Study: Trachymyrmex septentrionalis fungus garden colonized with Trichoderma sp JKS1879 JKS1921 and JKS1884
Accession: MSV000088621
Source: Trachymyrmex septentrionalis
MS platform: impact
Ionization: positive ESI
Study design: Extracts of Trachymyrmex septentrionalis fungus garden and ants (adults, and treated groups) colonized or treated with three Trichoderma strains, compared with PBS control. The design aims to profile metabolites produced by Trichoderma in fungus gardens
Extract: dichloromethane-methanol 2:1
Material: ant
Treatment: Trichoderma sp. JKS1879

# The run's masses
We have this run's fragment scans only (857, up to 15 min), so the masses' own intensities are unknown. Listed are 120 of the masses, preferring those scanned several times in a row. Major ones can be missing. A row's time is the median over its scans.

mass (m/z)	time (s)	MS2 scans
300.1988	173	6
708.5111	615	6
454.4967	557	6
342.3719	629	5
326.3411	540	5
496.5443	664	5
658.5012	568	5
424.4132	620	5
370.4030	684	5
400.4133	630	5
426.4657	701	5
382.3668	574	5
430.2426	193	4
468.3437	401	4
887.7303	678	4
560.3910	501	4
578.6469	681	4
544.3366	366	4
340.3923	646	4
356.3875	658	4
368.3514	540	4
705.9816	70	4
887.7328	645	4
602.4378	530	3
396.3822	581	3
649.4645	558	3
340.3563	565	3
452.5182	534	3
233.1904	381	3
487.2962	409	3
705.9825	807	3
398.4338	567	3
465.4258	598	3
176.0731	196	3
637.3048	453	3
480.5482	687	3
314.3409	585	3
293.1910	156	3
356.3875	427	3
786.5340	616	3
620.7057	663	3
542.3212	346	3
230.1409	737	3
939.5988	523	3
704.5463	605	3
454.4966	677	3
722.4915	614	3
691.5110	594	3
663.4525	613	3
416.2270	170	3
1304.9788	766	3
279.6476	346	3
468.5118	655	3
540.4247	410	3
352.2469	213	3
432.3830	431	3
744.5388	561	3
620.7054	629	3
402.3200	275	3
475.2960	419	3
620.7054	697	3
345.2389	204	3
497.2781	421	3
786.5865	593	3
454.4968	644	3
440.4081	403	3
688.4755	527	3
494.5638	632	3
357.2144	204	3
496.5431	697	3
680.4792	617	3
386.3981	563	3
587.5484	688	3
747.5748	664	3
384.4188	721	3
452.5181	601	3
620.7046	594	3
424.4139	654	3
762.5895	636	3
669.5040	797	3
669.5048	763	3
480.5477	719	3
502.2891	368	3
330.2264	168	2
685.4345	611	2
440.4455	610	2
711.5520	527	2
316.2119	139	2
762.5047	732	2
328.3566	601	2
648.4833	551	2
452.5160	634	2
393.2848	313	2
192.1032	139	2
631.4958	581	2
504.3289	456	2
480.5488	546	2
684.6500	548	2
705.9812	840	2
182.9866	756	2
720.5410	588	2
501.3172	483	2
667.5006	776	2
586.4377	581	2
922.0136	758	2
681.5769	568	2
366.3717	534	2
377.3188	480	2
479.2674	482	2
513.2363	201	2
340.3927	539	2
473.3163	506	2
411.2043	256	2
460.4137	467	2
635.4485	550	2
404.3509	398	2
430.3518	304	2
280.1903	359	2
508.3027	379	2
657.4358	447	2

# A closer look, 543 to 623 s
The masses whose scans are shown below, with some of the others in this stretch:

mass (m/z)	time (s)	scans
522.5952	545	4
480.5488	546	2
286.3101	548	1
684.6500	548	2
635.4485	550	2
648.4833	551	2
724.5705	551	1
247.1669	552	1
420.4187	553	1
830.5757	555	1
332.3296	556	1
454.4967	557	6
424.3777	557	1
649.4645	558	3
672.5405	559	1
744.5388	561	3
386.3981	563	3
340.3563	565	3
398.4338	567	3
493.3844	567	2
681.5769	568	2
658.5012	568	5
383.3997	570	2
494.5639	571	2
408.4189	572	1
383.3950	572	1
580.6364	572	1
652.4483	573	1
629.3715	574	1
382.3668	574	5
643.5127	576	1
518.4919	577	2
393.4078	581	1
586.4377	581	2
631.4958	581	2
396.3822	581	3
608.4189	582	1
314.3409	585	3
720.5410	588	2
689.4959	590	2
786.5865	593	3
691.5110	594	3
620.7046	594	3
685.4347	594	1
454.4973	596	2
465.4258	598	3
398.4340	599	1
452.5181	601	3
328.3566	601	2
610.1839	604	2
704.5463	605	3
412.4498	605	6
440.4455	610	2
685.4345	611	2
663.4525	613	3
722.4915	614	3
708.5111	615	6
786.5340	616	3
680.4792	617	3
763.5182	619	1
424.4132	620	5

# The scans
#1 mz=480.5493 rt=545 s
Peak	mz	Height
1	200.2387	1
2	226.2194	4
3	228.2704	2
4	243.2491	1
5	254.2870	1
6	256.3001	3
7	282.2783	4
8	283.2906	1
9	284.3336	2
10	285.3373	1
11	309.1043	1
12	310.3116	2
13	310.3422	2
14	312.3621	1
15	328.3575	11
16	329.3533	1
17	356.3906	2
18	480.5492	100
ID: Ion formula probably C33H70N+.

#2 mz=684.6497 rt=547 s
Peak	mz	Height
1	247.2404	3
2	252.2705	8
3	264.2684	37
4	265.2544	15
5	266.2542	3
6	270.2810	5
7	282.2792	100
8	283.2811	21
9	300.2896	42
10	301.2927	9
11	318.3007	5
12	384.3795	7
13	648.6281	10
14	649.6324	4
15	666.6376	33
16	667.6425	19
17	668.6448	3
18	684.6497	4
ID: A weak lead: Cer 42:0;O4, C42H85NO5, [M+H]+.
Peak formulas, by exact mass:
  684.6497 = C42H86NO5+ precursor
  648.6281 = C42H82NO3+
  318.3007 = C18H40NO3+
  300.2896 = C18H38NO2+
  282.2792 = C18H36NO+
  270.2810 = C17H36NO+
  265.2544 = C18H33O+
  264.2684 = C18H34N+
  252.2705 = C17H34N+

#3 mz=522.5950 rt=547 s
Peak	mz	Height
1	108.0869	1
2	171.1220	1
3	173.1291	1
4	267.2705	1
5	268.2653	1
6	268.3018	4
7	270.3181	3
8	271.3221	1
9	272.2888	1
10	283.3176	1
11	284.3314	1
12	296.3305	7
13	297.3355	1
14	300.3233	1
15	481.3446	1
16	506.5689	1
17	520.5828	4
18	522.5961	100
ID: Ion formula C36H76N+; adduct and structure open. A better scan would help confirm this.
Peak formulas, by exact mass:
  522.5961 = C36H76N+ precursor
  506.5689 = C35H72N+
  296.3305 = C20H42N+
  284.3314 = C19H42N+
  270.3181 = C18H40N+
  268.3018 = C18H38N+

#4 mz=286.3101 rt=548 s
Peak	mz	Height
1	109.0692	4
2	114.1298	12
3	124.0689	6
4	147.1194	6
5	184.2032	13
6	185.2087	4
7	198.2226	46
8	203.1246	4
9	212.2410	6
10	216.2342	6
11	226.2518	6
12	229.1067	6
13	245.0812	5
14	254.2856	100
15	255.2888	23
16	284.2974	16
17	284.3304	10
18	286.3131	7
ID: Ion C18H40NO+, likely [M+H]+ of C18H39NO; structure open. A better scan would help confirm this.
Peak formulas, by exact mass:
  286.3131 = C18H40NO+ precursor
  254.2856 = C17H36N+
  216.2342 = C13H30NO+
  198.2226 = C13H28N+

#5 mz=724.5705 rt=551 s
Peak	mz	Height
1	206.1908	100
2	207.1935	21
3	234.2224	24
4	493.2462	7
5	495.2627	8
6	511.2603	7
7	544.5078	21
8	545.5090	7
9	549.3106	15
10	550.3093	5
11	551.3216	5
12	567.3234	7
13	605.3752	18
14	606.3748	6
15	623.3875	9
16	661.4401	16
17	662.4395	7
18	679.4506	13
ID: A weak lead: HexCer 36:3;O2, C42H77NO8, [M+H]+.
Peak formulas, by exact mass:
  234.2224 = C16H28N+
  206.1908 = C14H24N+

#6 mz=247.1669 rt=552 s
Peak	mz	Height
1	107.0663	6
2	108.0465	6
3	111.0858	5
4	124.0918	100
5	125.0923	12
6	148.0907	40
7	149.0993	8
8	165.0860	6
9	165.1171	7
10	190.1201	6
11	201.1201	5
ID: Ion formula probably C12H19N6+. A better scan would help confirm this. Some main peaks are unassigned, so the spectrum may be mixed.

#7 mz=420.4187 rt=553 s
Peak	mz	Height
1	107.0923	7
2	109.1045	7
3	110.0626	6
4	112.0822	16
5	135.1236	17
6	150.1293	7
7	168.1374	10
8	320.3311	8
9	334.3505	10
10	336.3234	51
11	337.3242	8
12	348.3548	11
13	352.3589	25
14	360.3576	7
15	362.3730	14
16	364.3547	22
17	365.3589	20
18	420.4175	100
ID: Mass differences fit C5H8 to 352.3589. Fragments with one fitting formula: 150.1293 C10H16N+.

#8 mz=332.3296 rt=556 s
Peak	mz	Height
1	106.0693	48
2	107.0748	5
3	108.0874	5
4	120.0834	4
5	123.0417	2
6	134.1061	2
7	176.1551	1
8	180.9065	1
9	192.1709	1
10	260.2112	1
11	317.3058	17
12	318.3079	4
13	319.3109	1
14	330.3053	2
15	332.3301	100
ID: Ion formula probably C23H42N+. A better scan would help confirm this.

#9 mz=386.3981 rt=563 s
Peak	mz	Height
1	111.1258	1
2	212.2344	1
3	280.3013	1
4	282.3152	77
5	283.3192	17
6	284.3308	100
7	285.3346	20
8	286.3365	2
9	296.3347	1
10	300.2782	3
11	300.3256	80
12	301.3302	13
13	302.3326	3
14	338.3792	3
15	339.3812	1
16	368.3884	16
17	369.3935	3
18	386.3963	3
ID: Ion C24H52NO2+, likely [M+H]+ of C24H51NO2; structure open.
Peak formulas, by exact mass:
  368.3884 = C24H50NO+
  300.3256 = C19H42NO+
  284.3308 = C19H42N+
  282.3152 = C19H40N+

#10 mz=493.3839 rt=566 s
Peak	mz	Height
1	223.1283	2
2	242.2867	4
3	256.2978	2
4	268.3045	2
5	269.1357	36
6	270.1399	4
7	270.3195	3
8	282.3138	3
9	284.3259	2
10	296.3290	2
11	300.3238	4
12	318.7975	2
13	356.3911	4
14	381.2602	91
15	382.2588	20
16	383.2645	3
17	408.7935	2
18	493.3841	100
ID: Candidate ion formulas, none certain: C25H53N2O7+ 0.14.

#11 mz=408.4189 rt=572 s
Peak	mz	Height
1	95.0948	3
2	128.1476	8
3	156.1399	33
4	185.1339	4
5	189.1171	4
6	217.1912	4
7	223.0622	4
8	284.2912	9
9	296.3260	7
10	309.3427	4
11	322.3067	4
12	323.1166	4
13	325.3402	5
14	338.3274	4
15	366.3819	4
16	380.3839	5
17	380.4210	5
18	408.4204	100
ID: Fragments with one fitting formula: 156.1399 C9H18NO+. Candidate ion formulas, none certain: C27H54NO+ 0.15.

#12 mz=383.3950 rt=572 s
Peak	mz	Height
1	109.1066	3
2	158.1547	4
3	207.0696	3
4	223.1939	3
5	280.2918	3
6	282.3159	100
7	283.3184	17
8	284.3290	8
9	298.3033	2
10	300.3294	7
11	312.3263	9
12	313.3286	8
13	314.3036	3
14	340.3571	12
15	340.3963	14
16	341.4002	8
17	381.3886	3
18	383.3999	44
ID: Ion C24H51N2O+, likely [M+H]+ of C24H50N2O; structure open.
Candidates for C24H50N2O [M+H]+, with the chance of each:
  CCCCCCCCCCCCCCCCCCNCCCCNC(C)=O, p=0.44
  something else, p=0.56
Peak formulas, by exact mass:
  383.3999 = C24H51N2O+ precursor
  340.3963 = C23H50N+
  340.3571 = C22H46NO+
  312.3263 = C20H42NO+
  300.3294 = C19H42NO+
  282.3159 = C19H40N+
  158.1547 = C9H20NO+

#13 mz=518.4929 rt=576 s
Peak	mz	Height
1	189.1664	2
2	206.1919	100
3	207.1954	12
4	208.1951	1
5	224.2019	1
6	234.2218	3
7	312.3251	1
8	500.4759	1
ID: Ion C34H64NO2+, likely [M+H-H2O]+ of C34H65NO3; structure open. Likely class: Fatty Acyls.
Peak formulas, by exact mass:
  206.1919 = C14H24N+

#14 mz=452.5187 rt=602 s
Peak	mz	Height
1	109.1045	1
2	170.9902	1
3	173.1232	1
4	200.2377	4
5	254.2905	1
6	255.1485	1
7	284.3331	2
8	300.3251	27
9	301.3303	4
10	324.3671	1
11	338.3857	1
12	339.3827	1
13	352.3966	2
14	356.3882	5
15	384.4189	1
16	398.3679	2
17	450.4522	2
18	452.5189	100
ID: Ion formula probably C31H66N+. A better scan would help confirm this.

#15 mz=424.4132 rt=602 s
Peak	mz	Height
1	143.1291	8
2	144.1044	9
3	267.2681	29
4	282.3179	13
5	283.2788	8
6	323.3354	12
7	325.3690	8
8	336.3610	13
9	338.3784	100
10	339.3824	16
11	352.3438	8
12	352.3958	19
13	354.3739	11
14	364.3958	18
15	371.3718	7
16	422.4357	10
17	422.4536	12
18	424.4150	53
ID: Ion formula probably C27H54NO2+.
Peak formulas, by exact mass:
  424.4150 = C27H54NO2+ precursor
  371.3718 = C27H47+
  364.3958 = C25H50N+
  354.3739 = C23H48NO+
  352.3958 = C24H50N+
  338.3784 = C23H48N+
  282.3179 = C19H40N+
  267.2681 = C18H35O+

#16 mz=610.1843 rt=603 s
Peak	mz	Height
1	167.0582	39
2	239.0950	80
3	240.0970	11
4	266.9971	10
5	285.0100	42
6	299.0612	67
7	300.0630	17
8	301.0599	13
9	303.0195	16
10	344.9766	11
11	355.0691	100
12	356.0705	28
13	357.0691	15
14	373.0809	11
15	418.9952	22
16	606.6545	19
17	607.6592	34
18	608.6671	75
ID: Likely siloxane background ion. A better scan would help confirm this.

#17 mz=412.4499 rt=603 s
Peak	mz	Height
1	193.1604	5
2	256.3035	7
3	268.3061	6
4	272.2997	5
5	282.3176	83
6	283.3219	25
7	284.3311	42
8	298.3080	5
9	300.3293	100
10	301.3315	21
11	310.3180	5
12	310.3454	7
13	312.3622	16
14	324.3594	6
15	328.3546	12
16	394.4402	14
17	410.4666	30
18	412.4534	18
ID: Ion formula probably C27H58NO+.
Peak formulas, by exact mass:
  412.4534 = C27H58NO+ precursor
  394.4402 = C27H56N+
  312.3622 = C21H46N+
  300.3293 = C19H42NO+
  284.3311 = C19H42N+
  282.3176 = C19H40N+

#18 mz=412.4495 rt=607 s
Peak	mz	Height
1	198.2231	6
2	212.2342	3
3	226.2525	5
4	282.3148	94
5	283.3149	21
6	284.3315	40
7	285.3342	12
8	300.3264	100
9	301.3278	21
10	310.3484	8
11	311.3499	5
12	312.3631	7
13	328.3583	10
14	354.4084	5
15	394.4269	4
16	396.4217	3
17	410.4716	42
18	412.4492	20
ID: Ion formula probably C27H58NO+.

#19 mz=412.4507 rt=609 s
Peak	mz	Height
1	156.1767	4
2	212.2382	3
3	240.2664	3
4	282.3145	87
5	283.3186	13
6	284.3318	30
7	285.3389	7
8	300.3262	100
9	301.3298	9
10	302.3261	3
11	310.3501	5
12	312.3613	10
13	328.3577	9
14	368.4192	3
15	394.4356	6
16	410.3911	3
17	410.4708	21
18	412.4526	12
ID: Ion formula probably C27H58NO+. A better scan would help confirm this.

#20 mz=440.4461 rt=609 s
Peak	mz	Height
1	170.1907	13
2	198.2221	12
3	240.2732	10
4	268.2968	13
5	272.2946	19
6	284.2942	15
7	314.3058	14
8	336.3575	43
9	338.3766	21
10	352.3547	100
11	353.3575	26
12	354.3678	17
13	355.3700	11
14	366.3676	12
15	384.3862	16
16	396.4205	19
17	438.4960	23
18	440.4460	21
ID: Ion formula probably C28H58NO2+. A better scan would help confirm this.

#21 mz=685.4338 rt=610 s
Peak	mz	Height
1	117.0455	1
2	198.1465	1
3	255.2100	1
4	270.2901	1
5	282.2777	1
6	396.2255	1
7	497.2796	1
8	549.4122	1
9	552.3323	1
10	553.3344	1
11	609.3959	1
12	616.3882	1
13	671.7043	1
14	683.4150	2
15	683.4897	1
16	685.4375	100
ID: Ion formula probably C42H63NaO4P+. This ion alone may not settle the call.

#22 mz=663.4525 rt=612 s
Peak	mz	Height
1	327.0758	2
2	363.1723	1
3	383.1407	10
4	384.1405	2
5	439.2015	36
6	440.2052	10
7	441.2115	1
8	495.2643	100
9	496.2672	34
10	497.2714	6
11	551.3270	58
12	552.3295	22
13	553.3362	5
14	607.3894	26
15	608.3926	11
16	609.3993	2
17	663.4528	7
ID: Ion formula probably C42H64O4P+. This ion alone may not settle the call.

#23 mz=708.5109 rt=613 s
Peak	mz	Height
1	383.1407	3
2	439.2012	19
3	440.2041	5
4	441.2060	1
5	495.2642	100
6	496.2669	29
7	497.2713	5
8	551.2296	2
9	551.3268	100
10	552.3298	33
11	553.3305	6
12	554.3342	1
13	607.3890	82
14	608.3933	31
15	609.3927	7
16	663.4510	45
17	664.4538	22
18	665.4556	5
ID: Candidate ion formulas, none certain: C37H75NO9P+ 0.11.

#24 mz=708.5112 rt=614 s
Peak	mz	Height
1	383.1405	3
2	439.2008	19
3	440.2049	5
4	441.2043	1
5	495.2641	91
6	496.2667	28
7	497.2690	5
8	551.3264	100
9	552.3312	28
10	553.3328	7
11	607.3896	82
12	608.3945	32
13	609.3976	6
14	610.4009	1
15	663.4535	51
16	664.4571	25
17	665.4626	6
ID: Candidate ion formulas, none certain: C37H75NO9P+ 0.12.

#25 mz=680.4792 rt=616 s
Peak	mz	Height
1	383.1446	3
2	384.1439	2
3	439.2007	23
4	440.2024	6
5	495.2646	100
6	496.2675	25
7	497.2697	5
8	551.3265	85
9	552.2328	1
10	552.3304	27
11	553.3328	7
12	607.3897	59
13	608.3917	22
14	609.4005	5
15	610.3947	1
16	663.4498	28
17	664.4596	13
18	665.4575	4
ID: Ion formula probably C42H67NO4P+.

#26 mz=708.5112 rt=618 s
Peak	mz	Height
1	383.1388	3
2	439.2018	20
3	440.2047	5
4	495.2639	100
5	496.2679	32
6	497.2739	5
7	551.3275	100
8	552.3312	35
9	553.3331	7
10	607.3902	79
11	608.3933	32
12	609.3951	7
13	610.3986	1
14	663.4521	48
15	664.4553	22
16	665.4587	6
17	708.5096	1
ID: Candidate ion formulas, none certain: C37H75NO9P+ 0.10.

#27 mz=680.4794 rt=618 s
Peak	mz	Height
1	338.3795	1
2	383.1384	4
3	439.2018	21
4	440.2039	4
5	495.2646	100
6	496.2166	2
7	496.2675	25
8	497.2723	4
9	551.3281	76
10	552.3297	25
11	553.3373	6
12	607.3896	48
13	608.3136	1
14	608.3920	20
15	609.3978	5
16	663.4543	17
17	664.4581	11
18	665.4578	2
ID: Ion formula probably C42H67NO4P+.

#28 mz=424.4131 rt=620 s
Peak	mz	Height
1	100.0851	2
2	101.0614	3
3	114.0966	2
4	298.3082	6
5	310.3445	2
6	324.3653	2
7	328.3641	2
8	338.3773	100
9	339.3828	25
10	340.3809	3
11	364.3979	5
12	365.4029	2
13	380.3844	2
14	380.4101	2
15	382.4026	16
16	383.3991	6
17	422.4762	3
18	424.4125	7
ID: Ion formula probably C27H54NO2+. A better scan would help confirm this.

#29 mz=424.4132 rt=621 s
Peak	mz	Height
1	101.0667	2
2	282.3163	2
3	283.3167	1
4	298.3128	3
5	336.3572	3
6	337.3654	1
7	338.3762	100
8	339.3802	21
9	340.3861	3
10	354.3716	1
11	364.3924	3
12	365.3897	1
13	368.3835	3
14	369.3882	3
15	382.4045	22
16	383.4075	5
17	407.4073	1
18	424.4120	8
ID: Ion formula probably C27H54NO2+. A better scan would help confirm this.

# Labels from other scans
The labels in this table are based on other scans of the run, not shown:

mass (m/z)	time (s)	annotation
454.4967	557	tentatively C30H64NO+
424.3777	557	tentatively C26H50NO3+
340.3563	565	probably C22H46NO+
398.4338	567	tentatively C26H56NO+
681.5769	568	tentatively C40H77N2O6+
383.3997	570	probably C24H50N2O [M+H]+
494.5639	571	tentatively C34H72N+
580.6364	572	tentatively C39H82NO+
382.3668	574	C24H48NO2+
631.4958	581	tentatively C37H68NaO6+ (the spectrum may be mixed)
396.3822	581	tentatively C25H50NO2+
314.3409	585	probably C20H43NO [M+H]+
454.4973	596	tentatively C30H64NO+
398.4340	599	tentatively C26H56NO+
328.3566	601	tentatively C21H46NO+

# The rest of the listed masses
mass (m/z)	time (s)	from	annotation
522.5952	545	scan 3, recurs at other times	probably C36H76N+ (perhaps background, or a peak's tail)
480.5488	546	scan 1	tentatively C33H70N+
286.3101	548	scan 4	probably C18H39NO [M+H]+
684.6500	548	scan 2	tentatively Cer 42:0;O4, C42H85NO5 [M+H]+
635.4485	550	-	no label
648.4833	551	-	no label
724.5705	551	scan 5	tentatively HexCer 36:3;O2, C42H77NO8 [M+H]+
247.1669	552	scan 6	tentatively C12H19N6+ (the spectrum may be mixed)
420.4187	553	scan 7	no label
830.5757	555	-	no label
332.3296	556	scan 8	tentatively C23H42N+
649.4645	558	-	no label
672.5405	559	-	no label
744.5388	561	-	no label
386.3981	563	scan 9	probably C24H51NO2 [M+H]+
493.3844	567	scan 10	no label
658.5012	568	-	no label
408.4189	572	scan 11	no label
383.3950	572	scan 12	probably C24H50N2O [M+H]+
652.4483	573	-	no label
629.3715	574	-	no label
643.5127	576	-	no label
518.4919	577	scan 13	probably C34H65NO3 [M+H-H2O]+
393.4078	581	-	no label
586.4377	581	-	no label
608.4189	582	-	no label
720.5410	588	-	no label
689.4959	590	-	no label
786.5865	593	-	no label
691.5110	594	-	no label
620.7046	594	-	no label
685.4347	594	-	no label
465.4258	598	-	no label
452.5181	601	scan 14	tentatively C31H66N+
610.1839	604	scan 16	probably a siloxane background ion
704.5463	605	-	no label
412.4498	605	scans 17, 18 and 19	tentatively C27H58NO+
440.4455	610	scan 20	tentatively C28H58NO2+
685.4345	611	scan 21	tentatively C42H63NaO4P+
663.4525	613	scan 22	tentatively C42H64O4P+
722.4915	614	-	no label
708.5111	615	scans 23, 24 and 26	no label
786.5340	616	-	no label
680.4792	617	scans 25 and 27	tentatively C42H67NO4P+
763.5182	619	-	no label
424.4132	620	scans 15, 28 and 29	tentatively C27H54NO2+